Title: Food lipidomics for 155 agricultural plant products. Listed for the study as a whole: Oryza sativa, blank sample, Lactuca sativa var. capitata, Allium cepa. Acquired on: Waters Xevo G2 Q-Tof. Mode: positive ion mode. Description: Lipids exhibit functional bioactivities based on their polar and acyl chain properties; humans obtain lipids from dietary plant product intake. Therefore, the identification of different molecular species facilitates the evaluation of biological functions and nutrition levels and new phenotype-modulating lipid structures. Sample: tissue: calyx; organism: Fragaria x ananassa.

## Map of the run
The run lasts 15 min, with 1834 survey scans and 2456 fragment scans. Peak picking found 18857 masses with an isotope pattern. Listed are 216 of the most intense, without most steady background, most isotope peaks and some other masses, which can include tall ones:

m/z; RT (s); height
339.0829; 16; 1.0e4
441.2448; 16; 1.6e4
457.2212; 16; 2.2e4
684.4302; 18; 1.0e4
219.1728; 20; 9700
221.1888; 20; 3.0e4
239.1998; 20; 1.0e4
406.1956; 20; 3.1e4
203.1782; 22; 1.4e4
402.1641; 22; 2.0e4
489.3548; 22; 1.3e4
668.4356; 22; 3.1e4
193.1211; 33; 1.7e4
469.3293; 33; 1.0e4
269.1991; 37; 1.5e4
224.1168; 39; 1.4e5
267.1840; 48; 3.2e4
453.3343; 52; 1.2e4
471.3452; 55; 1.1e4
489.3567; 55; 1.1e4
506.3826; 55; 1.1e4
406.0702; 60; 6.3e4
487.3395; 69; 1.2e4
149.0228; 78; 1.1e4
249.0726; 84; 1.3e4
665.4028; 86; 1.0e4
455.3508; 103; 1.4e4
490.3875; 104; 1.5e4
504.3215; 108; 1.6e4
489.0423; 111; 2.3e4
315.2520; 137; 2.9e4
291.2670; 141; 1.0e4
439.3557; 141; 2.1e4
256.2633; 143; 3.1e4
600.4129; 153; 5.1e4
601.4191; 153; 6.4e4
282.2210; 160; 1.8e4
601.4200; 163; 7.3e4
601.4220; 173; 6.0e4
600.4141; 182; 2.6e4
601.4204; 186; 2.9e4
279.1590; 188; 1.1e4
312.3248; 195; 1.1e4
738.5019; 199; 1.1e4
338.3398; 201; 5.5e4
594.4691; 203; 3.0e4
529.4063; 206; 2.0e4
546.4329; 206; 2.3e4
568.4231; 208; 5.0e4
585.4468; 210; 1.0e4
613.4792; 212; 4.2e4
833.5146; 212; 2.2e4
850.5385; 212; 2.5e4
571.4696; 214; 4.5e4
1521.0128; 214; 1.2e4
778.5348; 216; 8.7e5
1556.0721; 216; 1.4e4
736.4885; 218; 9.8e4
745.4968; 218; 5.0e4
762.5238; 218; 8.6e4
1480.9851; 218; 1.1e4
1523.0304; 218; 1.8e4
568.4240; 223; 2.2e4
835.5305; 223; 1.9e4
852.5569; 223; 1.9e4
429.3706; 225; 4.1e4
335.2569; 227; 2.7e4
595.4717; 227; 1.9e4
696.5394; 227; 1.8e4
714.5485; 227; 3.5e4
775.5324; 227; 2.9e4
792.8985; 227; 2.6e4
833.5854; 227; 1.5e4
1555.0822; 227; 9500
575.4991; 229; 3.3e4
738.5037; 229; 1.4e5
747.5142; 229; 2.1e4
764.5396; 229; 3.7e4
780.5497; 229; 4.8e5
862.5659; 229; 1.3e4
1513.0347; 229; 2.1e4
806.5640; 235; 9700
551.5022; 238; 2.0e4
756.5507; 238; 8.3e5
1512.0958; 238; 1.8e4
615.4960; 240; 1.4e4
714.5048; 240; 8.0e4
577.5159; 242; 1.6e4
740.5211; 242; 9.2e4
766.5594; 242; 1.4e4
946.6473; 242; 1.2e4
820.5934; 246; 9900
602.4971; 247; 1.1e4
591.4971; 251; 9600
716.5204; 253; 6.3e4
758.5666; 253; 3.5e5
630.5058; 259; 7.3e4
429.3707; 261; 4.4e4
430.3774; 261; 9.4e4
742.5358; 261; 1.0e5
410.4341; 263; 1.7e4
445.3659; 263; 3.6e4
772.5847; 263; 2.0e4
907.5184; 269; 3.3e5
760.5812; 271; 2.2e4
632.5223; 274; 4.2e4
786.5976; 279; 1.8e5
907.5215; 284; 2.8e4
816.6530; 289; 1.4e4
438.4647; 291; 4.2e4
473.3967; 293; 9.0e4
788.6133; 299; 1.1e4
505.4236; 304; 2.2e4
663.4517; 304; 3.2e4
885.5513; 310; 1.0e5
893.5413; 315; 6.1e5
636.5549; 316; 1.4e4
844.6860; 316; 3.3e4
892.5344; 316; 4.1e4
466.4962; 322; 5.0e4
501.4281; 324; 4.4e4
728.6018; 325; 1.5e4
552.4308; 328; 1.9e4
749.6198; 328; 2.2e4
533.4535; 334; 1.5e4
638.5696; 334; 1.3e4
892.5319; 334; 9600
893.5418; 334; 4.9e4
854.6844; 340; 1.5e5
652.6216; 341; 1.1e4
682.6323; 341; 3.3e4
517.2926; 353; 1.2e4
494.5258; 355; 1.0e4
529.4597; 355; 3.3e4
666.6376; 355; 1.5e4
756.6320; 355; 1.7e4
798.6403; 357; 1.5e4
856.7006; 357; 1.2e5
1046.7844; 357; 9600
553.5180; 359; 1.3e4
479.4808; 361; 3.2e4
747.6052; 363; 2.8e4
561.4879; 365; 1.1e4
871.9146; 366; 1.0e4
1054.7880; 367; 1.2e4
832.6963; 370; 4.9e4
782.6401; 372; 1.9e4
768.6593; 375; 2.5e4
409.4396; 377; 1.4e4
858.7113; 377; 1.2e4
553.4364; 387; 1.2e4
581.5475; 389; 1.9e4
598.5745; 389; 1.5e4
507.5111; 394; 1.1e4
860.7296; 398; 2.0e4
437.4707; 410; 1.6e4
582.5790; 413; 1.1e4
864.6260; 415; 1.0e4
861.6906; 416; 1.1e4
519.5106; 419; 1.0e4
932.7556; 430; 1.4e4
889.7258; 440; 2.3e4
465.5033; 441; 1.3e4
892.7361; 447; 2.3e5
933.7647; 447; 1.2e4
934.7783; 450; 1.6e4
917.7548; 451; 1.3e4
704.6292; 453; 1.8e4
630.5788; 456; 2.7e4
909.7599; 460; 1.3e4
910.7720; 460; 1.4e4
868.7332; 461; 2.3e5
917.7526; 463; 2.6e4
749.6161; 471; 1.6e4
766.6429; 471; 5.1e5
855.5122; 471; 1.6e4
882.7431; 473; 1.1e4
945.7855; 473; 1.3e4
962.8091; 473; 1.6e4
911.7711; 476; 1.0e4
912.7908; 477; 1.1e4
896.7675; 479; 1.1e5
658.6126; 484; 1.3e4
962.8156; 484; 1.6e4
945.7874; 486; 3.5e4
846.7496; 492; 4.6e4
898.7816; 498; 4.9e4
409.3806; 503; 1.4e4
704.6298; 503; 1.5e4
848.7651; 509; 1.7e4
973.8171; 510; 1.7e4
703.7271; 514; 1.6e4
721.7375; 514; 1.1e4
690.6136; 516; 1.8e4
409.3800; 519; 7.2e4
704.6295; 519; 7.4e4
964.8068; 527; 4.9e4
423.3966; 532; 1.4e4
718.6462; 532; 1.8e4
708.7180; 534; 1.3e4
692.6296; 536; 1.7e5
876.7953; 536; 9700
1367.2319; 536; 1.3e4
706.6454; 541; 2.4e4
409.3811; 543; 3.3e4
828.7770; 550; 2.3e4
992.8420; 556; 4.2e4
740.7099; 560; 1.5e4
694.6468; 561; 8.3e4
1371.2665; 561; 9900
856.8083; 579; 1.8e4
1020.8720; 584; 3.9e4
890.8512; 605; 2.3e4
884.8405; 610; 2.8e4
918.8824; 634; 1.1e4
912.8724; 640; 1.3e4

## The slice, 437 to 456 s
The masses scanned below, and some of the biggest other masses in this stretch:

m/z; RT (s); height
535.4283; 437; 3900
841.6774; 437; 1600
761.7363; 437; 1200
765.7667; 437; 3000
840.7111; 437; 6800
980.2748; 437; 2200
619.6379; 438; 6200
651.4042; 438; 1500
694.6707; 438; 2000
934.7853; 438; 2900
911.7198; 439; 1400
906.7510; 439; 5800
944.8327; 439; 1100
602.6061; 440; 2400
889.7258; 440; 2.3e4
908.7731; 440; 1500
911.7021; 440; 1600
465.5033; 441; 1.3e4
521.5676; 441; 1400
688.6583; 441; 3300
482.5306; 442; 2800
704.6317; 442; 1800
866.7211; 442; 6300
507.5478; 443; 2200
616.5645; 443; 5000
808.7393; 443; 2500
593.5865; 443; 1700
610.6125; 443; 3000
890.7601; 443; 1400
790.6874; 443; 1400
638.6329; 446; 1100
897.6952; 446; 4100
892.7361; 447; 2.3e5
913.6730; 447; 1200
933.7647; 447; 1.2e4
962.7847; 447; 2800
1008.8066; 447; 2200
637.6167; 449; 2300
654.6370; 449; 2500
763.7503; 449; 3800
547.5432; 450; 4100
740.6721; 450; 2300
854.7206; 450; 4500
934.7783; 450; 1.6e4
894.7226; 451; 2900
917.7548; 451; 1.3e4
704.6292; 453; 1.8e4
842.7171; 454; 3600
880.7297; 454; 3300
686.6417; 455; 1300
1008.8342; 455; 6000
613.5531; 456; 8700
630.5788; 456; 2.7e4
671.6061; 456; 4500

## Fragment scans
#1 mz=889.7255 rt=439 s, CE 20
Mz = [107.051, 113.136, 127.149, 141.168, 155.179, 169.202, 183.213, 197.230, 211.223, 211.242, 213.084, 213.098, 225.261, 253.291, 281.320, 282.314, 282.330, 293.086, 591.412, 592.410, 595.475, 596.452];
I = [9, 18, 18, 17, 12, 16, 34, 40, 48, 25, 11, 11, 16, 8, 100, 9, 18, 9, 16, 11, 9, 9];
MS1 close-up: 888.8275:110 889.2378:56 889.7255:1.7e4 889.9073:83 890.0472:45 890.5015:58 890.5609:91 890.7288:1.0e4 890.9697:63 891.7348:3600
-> Best ion formula, uncertain: C58H97O6+. A better scan would help confirm this. Much of the strong signal is not assigned to this ion.

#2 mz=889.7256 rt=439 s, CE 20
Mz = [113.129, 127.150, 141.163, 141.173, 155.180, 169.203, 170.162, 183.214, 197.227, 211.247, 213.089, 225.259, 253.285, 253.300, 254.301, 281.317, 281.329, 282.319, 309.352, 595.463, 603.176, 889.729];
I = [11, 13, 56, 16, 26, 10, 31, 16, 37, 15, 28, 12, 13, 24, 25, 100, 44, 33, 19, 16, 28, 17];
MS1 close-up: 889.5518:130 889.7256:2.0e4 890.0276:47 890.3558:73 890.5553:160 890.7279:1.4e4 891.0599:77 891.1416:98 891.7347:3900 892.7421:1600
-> Best ion formula, uncertain: C58H97O6+. A better scan would help confirm this. Much of the strong signal is not assigned to this ion.

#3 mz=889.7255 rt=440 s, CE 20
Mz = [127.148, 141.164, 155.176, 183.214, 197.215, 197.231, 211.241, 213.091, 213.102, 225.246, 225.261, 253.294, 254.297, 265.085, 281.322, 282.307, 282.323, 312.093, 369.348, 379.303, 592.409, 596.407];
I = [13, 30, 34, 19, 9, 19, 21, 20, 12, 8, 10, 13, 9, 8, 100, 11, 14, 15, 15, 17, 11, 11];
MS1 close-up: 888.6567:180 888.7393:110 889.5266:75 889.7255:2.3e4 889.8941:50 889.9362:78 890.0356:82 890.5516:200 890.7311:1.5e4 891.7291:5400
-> Small ions: 141.164 C10H21+, 127.148 C9H19+.

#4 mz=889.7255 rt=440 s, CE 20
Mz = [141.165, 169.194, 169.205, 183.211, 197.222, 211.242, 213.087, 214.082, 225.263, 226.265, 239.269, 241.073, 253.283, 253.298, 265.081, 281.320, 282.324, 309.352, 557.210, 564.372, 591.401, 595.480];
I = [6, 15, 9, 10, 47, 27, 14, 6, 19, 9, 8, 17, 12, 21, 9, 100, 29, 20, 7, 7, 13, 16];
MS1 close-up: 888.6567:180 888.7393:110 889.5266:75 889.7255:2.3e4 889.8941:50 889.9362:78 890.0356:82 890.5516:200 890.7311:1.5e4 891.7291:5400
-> Small ions: 169.194 C12H25+, 141.165 C10H21+.

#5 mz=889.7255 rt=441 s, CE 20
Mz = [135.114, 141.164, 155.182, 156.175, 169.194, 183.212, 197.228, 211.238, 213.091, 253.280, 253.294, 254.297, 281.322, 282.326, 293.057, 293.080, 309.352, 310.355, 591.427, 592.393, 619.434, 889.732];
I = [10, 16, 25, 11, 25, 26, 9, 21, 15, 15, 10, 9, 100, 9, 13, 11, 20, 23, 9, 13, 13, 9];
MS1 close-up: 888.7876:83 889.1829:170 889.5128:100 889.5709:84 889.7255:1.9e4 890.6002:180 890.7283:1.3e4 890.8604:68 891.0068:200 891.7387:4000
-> Small ions: 169.194 C12H25+, 156.175 C10H22N+, 141.164 C10H21+.

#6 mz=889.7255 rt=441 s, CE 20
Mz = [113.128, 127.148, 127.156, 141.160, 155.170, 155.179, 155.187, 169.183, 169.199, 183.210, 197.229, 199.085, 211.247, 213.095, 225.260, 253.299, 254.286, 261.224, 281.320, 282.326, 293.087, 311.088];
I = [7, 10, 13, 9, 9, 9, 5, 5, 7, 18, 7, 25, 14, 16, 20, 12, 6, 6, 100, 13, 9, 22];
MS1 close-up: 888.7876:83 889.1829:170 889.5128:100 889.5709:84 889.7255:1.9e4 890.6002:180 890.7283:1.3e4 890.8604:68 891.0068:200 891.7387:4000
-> Small ions: 155.179 C11H23+, 127.148 C9H19+.

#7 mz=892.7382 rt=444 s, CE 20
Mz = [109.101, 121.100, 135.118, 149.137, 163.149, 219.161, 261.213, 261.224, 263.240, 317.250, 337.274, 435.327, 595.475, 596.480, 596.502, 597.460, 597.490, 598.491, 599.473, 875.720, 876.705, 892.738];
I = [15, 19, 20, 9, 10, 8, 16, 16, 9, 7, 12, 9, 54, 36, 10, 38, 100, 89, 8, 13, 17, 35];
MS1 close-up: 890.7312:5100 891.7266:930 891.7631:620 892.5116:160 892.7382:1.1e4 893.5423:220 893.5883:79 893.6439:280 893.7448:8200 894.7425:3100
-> Level 3: TG 54:8 | C57H94O6 | [M+NH4]+.
Assigned peaks:
- m/z 892.738 C57H98NO6+ (precursor)
- m/z 876.705 C56H94NO6+ (loss of CH4)
- m/z 875.720 C57H95O6+ (loss of NH3)
- m/z 599.473 C38H63O5+
- m/z 597.490 C39H65O4+
- m/z 596.502 C39H66NO3+
- m/z 595.475 C39H63O4+
- m/z 435.327 C30H43O2+
- m/z 337.274 C21H37O3+
- m/z 317.250 C21H33O2+
- m/z 263.240 C18H31O+
- m/z 163.149 C12H19+
- m/z 135.118 C10H15+
- m/z 121.100 C9H13+
- m/z 109.101 C8H13+

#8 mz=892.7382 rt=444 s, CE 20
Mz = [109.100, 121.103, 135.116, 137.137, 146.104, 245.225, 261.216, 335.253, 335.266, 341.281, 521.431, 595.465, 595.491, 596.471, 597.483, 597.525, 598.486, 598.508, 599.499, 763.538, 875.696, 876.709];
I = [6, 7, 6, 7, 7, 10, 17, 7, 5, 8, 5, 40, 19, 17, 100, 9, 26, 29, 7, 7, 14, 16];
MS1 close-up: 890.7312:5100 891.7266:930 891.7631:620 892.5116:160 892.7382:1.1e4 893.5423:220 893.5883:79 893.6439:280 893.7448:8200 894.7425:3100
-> The ion is C57H98NO6+. Estimated probability 0.92. Likely class: Glycerolipids.
Assigned peaks:
- m/z 876.709 C56H94NO6+ (loss of CH4)
- m/z 599.499 C39H67O4+
- m/z 598.508 C35H68NO6+
- m/z 597.525 C40H69O3+
- m/z 597.483 C39H65O4+
- m/z 595.491 C36H67O6+
- m/z 521.431 C36H57O2+
- m/z 341.281 C24H37O+
- m/z 245.225 C18H29+
- m/z 135.116 C10H15+
- m/z 109.100 C8H13+

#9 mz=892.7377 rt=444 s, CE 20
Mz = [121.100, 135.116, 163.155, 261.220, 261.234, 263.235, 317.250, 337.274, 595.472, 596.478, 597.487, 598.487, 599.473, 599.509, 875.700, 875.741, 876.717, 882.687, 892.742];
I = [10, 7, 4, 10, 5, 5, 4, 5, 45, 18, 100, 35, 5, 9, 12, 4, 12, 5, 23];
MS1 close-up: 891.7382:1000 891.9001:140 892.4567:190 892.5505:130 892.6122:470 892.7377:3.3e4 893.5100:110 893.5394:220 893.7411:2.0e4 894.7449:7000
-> The ion is C57H98NO6+. Estimated probability 0.99. Likely class: Glycerolipids.
Assigned peaks:
- m/z 892.742 C57H98NO6+ (precursor)
- m/z 599.509 C39H67O4+
- m/z 599.473 C38H63O5+
- m/z 598.487 C38H64NO4+
- m/z 597.487 C39H65O4+
- m/z 595.472 C39H63O4+
- m/z 337.274 C21H37O3+
- m/z 317.250 C21H33O2+
- m/z 263.235 C18H31O+
- m/z 261.220 C18H29O+
- m/z 135.116 C10H15+
- m/z 121.100 C9H13+

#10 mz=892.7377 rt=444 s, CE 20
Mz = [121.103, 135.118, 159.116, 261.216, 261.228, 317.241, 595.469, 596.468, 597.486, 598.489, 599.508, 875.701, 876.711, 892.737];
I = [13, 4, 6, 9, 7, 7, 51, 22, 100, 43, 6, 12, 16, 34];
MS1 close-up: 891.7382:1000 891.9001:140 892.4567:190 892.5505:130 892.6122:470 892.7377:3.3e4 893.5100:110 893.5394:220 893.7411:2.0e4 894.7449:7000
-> The ion is C57H98NO6+. Estimated probability 0.99. Likely class: Glycerolipids.
Assigned peaks:
- m/z 892.737 C57H98NO6+ (precursor)
- m/z 876.711 C56H94NO6+ (loss of CH4)
- m/z 599.508 C39H67O4+
- m/z 597.486 C39H65O4+
- m/z 596.468 C38H62NO4+
- m/z 595.469 C39H63O4+
- m/z 159.116 C12H15+
- m/z 135.118 C10H15+
- m/z 121.103 C9H13+

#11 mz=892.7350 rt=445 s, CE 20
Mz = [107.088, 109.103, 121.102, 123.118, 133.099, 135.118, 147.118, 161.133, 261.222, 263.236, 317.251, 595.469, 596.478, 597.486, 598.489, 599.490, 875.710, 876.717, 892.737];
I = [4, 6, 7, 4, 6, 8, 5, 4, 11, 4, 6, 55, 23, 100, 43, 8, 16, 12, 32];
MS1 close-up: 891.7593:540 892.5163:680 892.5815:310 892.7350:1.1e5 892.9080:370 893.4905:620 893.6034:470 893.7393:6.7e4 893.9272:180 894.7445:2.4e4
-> The ion is C57H98NO6+. Estimated probability 0.99. Likely class: Glycerolipids.
Assigned peaks:
- m/z 892.737 C57H98NO6+ (precursor)
- m/z 875.710 C57H95O6+ (loss of NH3)
- m/z 597.486 C39H65O4+
- m/z 595.469 C39H63O4+
- m/z 263.236 C18H31O+
- m/z 261.222 C18H29O+
- m/z 161.133 C12H17+
- m/z 147.118 C11H15+
- m/z 135.118 C10H15+
- m/z 123.118 C9H15+
- m/z 121.102 C9H13+
- m/z 109.103 C8H13+

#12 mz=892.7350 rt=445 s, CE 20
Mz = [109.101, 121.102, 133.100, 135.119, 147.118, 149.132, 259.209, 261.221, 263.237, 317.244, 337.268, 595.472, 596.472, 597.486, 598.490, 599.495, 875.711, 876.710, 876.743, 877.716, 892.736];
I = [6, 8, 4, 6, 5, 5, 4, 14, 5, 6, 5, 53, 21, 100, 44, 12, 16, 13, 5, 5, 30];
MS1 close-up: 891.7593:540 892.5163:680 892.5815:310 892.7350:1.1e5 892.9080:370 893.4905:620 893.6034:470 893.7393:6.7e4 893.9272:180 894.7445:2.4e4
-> The ion is C57H98NO6+. Estimated probability 0.99. Likely class: Glycerolipids.
Assigned peaks:
- m/z 892.736 C57H98NO6+ (precursor)
- m/z 876.710 C56H94NO6+ (loss of CH4)
- m/z 875.711 C57H95O6+ (loss of NH3)
- m/z 597.486 C39H65O4+
- m/z 596.472 C38H62NO4+
- m/z 595.472 C39H63O4+
- m/z 263.237 C18H31O+
- m/z 261.221 C18H29O+
- m/z 149.132 C11H17+
- m/z 147.118 C11H15+
- m/z 133.100 C10H13+
- m/z 121.102 C9H13+
- m/z 109.101 C8H13+

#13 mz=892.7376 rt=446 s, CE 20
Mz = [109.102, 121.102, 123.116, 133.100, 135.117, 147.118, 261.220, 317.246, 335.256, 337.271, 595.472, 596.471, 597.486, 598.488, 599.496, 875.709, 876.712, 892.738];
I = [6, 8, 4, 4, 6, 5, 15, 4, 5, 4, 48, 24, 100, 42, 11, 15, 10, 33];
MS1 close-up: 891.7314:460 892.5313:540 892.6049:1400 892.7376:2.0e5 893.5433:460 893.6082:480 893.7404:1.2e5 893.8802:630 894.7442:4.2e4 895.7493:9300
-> The ion is C57H98NO6+. Estimated probability 0.99. Likely class: Glycerolipids.
Assigned peaks:
- m/z 892.738 C57H98NO6+ (precursor)
- m/z 876.712 C56H94NO6+ (loss of CH4)
- m/z 875.709 C57H95O6+ (loss of NH3)
- m/z 597.486 C39H65O4+
- m/z 596.471 C38H62NO4+
- m/z 595.472 C39H63O4+
- m/z 337.271 C21H37O3+
- m/z 335.256 C21H35O3+
- m/z 317.246 C21H33O2+
- m/z 261.220 C18H29O+
- m/z 147.118 C11H15+
- m/z 135.117 C10H15+
- m/z 133.100 C10H13+
- m/z 123.116 C9H15+
- m/z 121.102 C9H13+
- m/z 109.102 C8H13+

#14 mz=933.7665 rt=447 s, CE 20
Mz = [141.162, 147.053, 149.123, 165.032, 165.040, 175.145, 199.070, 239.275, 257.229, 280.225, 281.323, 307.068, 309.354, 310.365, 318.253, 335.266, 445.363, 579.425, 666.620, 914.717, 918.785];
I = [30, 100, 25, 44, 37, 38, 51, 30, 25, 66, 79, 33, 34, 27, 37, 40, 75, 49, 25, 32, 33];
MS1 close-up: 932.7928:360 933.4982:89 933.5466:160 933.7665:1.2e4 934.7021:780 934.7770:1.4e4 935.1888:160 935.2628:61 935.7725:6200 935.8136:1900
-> Best ion formula, uncertain: C59H101N2O6+. Another ion of the same compound would help confirm this. Estimated probability 0.76.
Assigned peaks:
- m/z 666.620 C45H80NO2+
- m/z 309.354 C22H45+
- m/z 281.323 C20H41+
- m/z 280.225 C17H30NO2+
- m/z 257.229 C19H29+
- m/z 239.275 C17H35+
- m/z 199.070 C8H11N2O4+
- m/z 175.145 C8H19N2O2+
- m/z 165.040 C5H9O6+

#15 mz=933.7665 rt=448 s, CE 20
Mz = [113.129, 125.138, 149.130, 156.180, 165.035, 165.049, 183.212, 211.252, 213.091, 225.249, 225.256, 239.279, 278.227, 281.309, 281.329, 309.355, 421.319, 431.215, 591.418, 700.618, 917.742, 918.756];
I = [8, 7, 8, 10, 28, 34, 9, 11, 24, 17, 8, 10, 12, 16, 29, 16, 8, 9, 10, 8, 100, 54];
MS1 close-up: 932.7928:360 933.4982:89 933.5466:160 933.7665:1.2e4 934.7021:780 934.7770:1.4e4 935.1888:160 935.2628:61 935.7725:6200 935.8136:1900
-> Best ion formula, uncertain: C59H101N2O6+. Another ion of the same compound would help confirm this. Estimated probability 0.82.
Assigned peaks:
- m/z 917.742 C58H97N2O6+ (loss of CH4)
- m/z 700.618 C45H82NO4+
- m/z 591.418 C37H55N2O4+
- m/z 225.256 C16H33+
- m/z 213.091 C14H13O2+
- m/z 183.212 C13H27+
- m/z 165.049 C4H9N2O5+

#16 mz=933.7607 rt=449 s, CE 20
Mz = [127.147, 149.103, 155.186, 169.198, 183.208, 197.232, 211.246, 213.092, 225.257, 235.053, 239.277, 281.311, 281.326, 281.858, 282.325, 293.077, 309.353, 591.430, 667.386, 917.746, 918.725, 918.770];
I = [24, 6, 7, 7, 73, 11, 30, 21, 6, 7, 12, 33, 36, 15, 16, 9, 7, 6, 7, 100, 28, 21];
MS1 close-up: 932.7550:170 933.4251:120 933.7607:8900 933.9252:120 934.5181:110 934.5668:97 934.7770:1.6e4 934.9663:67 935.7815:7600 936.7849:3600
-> The ion is C59H101N2O6+. Another ion of the same compound would help confirm this. Much of the strong signal is not assigned to this ion.

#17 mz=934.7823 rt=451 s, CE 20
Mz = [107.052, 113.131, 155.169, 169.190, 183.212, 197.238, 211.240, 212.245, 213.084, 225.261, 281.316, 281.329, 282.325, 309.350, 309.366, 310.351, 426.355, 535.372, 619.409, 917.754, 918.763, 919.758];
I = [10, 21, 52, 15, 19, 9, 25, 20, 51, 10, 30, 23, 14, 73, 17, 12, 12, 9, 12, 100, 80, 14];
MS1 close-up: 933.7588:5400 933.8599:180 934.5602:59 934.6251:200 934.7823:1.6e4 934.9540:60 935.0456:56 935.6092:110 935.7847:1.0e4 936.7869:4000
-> Best ion formula, uncertain: C60H104NO6+. Estimated probability 0.81.
Assigned peaks:
- m/z 918.763 C59H100NO6+ (loss of CH4)
- m/z 917.754 C60H101O6+ (loss of NH3)
- m/z 426.355 C25H48NO4+
- m/z 309.350 C22H45+
- m/z 211.240 C15H31+
- m/z 183.212 C13H27+
- m/z 113.131 C8H17+

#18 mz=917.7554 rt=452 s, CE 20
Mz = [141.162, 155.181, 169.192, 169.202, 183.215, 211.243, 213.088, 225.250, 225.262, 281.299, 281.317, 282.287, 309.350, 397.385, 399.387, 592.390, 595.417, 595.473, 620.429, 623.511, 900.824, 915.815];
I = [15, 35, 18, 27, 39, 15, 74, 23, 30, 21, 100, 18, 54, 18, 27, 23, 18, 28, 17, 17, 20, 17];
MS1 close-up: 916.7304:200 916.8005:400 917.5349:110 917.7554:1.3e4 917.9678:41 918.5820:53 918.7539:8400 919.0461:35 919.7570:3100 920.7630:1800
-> Elutes with scan 17, which has this ion among its fragments, so it may be a piece formed before the scan. From this scan alone: Best ion formula, uncertain: C60H101O6+. Another ion of the same compound would help confirm this. Much of the strong signal is not assigned to this ion.

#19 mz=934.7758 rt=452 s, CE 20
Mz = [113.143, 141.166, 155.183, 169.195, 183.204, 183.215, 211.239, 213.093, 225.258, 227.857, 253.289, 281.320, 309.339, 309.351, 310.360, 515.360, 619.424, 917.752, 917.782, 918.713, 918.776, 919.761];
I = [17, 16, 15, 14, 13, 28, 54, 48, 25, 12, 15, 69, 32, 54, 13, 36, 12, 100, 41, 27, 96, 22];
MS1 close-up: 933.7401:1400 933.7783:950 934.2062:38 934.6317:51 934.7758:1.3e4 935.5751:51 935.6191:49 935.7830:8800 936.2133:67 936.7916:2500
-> Best ion formula, uncertain: C60H104NO6+. Estimated probability 0.59.
Assigned peaks:
- m/z 917.752 C60H101O6+ (loss of NH3)
- m/z 309.351 C22H45+
- m/z 281.320 C20H41+
- m/z 253.289 C18H37+
- m/z 225.258 C16H33+
- m/z 213.093 C14H13O2+
- m/z 169.195 C12H25+
- m/z 141.166 C10H21+

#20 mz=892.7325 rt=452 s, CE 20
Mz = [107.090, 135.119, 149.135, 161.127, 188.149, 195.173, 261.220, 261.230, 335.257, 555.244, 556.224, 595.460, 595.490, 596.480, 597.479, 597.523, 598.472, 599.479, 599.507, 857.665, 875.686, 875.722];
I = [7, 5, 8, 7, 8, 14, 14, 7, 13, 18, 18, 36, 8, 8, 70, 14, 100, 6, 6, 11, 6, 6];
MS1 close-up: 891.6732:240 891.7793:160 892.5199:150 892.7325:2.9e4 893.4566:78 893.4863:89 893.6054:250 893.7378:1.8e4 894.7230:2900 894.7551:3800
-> The ion is C57H98NO6+. Estimated probability 0.94. Likely class: Glycerolipids.
Assigned peaks:
- m/z 875.722 C57H95O6+ (loss of NH3)
- m/z 599.507 C39H67O4+
- m/z 597.523 C40H69O3+
- m/z 595.490 C36H67O6+
- m/z 335.257 C21H35O3+
- m/z 261.220 C18H29O+
- m/z 195.173 C13H23O+

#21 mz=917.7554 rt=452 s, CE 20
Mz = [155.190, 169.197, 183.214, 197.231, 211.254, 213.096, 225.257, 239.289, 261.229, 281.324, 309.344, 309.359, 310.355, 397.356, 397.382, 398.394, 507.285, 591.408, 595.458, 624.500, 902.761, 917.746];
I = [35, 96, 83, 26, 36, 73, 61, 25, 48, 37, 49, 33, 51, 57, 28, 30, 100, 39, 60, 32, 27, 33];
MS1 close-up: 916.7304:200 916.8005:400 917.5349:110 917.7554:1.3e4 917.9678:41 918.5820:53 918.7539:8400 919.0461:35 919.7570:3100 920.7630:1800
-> Elutes with scan 17, which has this ion among its fragments, so it may be a piece formed before the scan. Without that clue: Best ion formula, uncertain: C60H101O6+. Another ion of the same compound would help confirm this. Much of the strong signal is not assigned to this ion.

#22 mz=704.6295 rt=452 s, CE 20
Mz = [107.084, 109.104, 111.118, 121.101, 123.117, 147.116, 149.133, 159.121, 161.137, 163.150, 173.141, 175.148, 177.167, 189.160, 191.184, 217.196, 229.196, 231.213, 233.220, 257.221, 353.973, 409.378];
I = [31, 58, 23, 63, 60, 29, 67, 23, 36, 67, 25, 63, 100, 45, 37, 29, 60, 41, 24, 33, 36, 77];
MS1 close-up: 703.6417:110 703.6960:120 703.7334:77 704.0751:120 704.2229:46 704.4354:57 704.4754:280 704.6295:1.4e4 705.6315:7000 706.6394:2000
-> Best ion formula, uncertain: C48H82NO2+. Much of the strong signal is not assigned to this ion.

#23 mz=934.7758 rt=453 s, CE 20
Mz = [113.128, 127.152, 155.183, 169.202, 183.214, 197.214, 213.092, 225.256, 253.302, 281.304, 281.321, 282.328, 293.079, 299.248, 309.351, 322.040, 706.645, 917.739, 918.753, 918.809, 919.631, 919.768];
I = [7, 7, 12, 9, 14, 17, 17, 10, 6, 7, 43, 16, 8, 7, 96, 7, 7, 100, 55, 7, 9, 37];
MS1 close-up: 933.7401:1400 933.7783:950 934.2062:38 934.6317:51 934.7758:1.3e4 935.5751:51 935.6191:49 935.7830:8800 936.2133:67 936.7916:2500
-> Best ion formula, uncertain: C60H104NO6+. Estimated probability 0.75.
Assigned peaks:
- m/z 918.753 C59H100NO6+ (loss of CH4)
- m/z 706.645 C48H84NO2+
- m/z 309.351 C22H45+
- m/z 293.079 C18H13O4+
- m/z 281.321 C20H41+
- m/z 225.256 C16H33+
- m/z 213.092 C14H13O2+

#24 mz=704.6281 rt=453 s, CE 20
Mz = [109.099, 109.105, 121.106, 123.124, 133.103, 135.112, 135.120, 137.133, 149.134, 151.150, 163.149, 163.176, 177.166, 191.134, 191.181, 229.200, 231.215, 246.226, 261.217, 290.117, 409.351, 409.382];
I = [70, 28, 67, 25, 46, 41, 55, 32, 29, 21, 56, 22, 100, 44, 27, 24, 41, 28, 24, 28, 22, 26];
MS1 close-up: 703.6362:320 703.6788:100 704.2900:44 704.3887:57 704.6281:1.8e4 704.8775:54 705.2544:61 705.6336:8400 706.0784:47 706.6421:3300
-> Best ion formula, uncertain: C48H82NO2+. A better scan would help confirm this. Much of the strong signal is not assigned to this ion.

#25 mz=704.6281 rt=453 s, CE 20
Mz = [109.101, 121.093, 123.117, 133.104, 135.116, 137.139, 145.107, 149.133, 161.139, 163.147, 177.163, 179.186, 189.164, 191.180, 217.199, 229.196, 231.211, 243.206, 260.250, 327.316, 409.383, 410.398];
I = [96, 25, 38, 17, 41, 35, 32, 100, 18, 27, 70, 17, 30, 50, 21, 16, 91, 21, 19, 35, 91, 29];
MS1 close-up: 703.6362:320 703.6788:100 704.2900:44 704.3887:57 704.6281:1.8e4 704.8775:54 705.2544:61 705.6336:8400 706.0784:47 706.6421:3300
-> Best ion formula, uncertain: C48H82NO2+. Estimated probability 0.83.
Assigned peaks:
- m/z 410.398 C26H52NO2+
- m/z 409.383 C30H49+
- m/z 231.211 C17H27+
- m/z 229.196 C17H25+
- m/z 191.180 C14H23+
- m/z 189.164 C14H21+
- m/z 177.163 C13H21+
- m/z 163.147 C12H19+
- m/z 149.133 C11H17+
- m/z 135.116 C10H15+
- m/z 123.117 C9H15+
- m/z 109.101 C8H13+

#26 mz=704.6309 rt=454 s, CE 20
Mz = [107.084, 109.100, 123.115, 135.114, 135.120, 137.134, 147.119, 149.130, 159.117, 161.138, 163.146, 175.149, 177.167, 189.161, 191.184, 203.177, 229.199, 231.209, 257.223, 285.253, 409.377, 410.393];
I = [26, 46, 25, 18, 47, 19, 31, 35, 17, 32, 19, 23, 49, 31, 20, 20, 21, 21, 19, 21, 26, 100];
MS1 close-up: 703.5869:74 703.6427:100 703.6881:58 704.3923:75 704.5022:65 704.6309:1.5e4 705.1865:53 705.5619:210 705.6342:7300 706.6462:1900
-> C48H82NO2+; most likely C48H78O2 as [M+NH4]+. No structure assigned. Much of the strong signal is not assigned to this ion.

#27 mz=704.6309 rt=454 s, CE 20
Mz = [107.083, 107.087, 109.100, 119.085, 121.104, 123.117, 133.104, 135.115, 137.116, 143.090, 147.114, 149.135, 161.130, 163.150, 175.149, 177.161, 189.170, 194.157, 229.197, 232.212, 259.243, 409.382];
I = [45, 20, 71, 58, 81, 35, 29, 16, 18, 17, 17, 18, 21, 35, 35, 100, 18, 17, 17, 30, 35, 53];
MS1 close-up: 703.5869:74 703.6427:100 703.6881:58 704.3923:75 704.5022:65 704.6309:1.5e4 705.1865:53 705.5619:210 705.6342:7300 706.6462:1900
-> Best ion formula, uncertain: C48H82NO2+. Much of the strong signal is not assigned to this ion.

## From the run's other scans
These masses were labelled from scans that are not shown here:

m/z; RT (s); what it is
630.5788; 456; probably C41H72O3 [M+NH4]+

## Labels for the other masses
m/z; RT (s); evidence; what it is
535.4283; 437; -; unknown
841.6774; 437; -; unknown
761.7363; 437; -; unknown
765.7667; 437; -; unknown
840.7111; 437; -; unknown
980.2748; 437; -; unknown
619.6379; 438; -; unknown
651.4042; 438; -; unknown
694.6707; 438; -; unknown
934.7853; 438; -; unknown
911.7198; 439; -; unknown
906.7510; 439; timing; probably [M+NH4]+ of the molecule that gives 889.7258 (tentatively C58H96O6)
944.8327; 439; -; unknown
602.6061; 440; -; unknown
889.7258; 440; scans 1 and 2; tentatively C58H97O6+ (the spectrum may be mixed), which with 911.7021 and 906.7510 fits [M+H]+ of C58H96O6
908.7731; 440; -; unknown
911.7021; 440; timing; probably [M+Na]+ of the molecule that gives 889.7258 (tentatively C58H96O6)
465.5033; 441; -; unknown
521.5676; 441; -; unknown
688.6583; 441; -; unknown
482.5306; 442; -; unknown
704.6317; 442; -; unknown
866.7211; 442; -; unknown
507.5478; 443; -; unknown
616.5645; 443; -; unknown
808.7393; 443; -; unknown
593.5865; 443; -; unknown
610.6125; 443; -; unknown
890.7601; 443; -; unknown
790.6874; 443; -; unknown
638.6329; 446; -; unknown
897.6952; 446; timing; probably [M+Na]+ of the molecule that gives 892.7361 (TG 54:8)
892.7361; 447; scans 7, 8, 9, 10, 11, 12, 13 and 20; TG 54:8, C57H94O6 [M+NH4]+
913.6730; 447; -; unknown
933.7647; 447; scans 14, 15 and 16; tentatively C59H101N2O6+
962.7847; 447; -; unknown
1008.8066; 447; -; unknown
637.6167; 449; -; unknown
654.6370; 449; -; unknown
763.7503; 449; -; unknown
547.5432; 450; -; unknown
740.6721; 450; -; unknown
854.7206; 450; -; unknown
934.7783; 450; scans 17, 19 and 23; tentatively C60H104NO6+
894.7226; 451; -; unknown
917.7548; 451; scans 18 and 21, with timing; C60H101O6+, probably an in-source fragment of the molecule that gives 934.7783 (tentatively C60H104NO6+)
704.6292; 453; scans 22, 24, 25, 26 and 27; probably C48H78O2 [M+NH4]+ (the spectrum may be mixed)
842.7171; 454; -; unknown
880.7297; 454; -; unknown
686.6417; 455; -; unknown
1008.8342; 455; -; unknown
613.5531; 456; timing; probably [M+H]+ of the molecule that gives 630.5788 (C41H72O3)
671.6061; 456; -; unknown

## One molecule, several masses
- At 440 s, 3 masses probably come from one molecule, C58H96O6: 889.7258 [M+H]+, 911.7021 [M+Na]+ and 906.7510 [M+NH4]+.
- At 447 s, 2 masses probably come from one molecule, TG 54:8 (C57H94O6): 892.7361 [M+NH4]+ and 897.6952 [M+Na]+.
- At 456 s, 2 masses probably come from one molecule, C41H72O3: 630.5788 [M+NH4]+ and 613.5531 [M+H]+.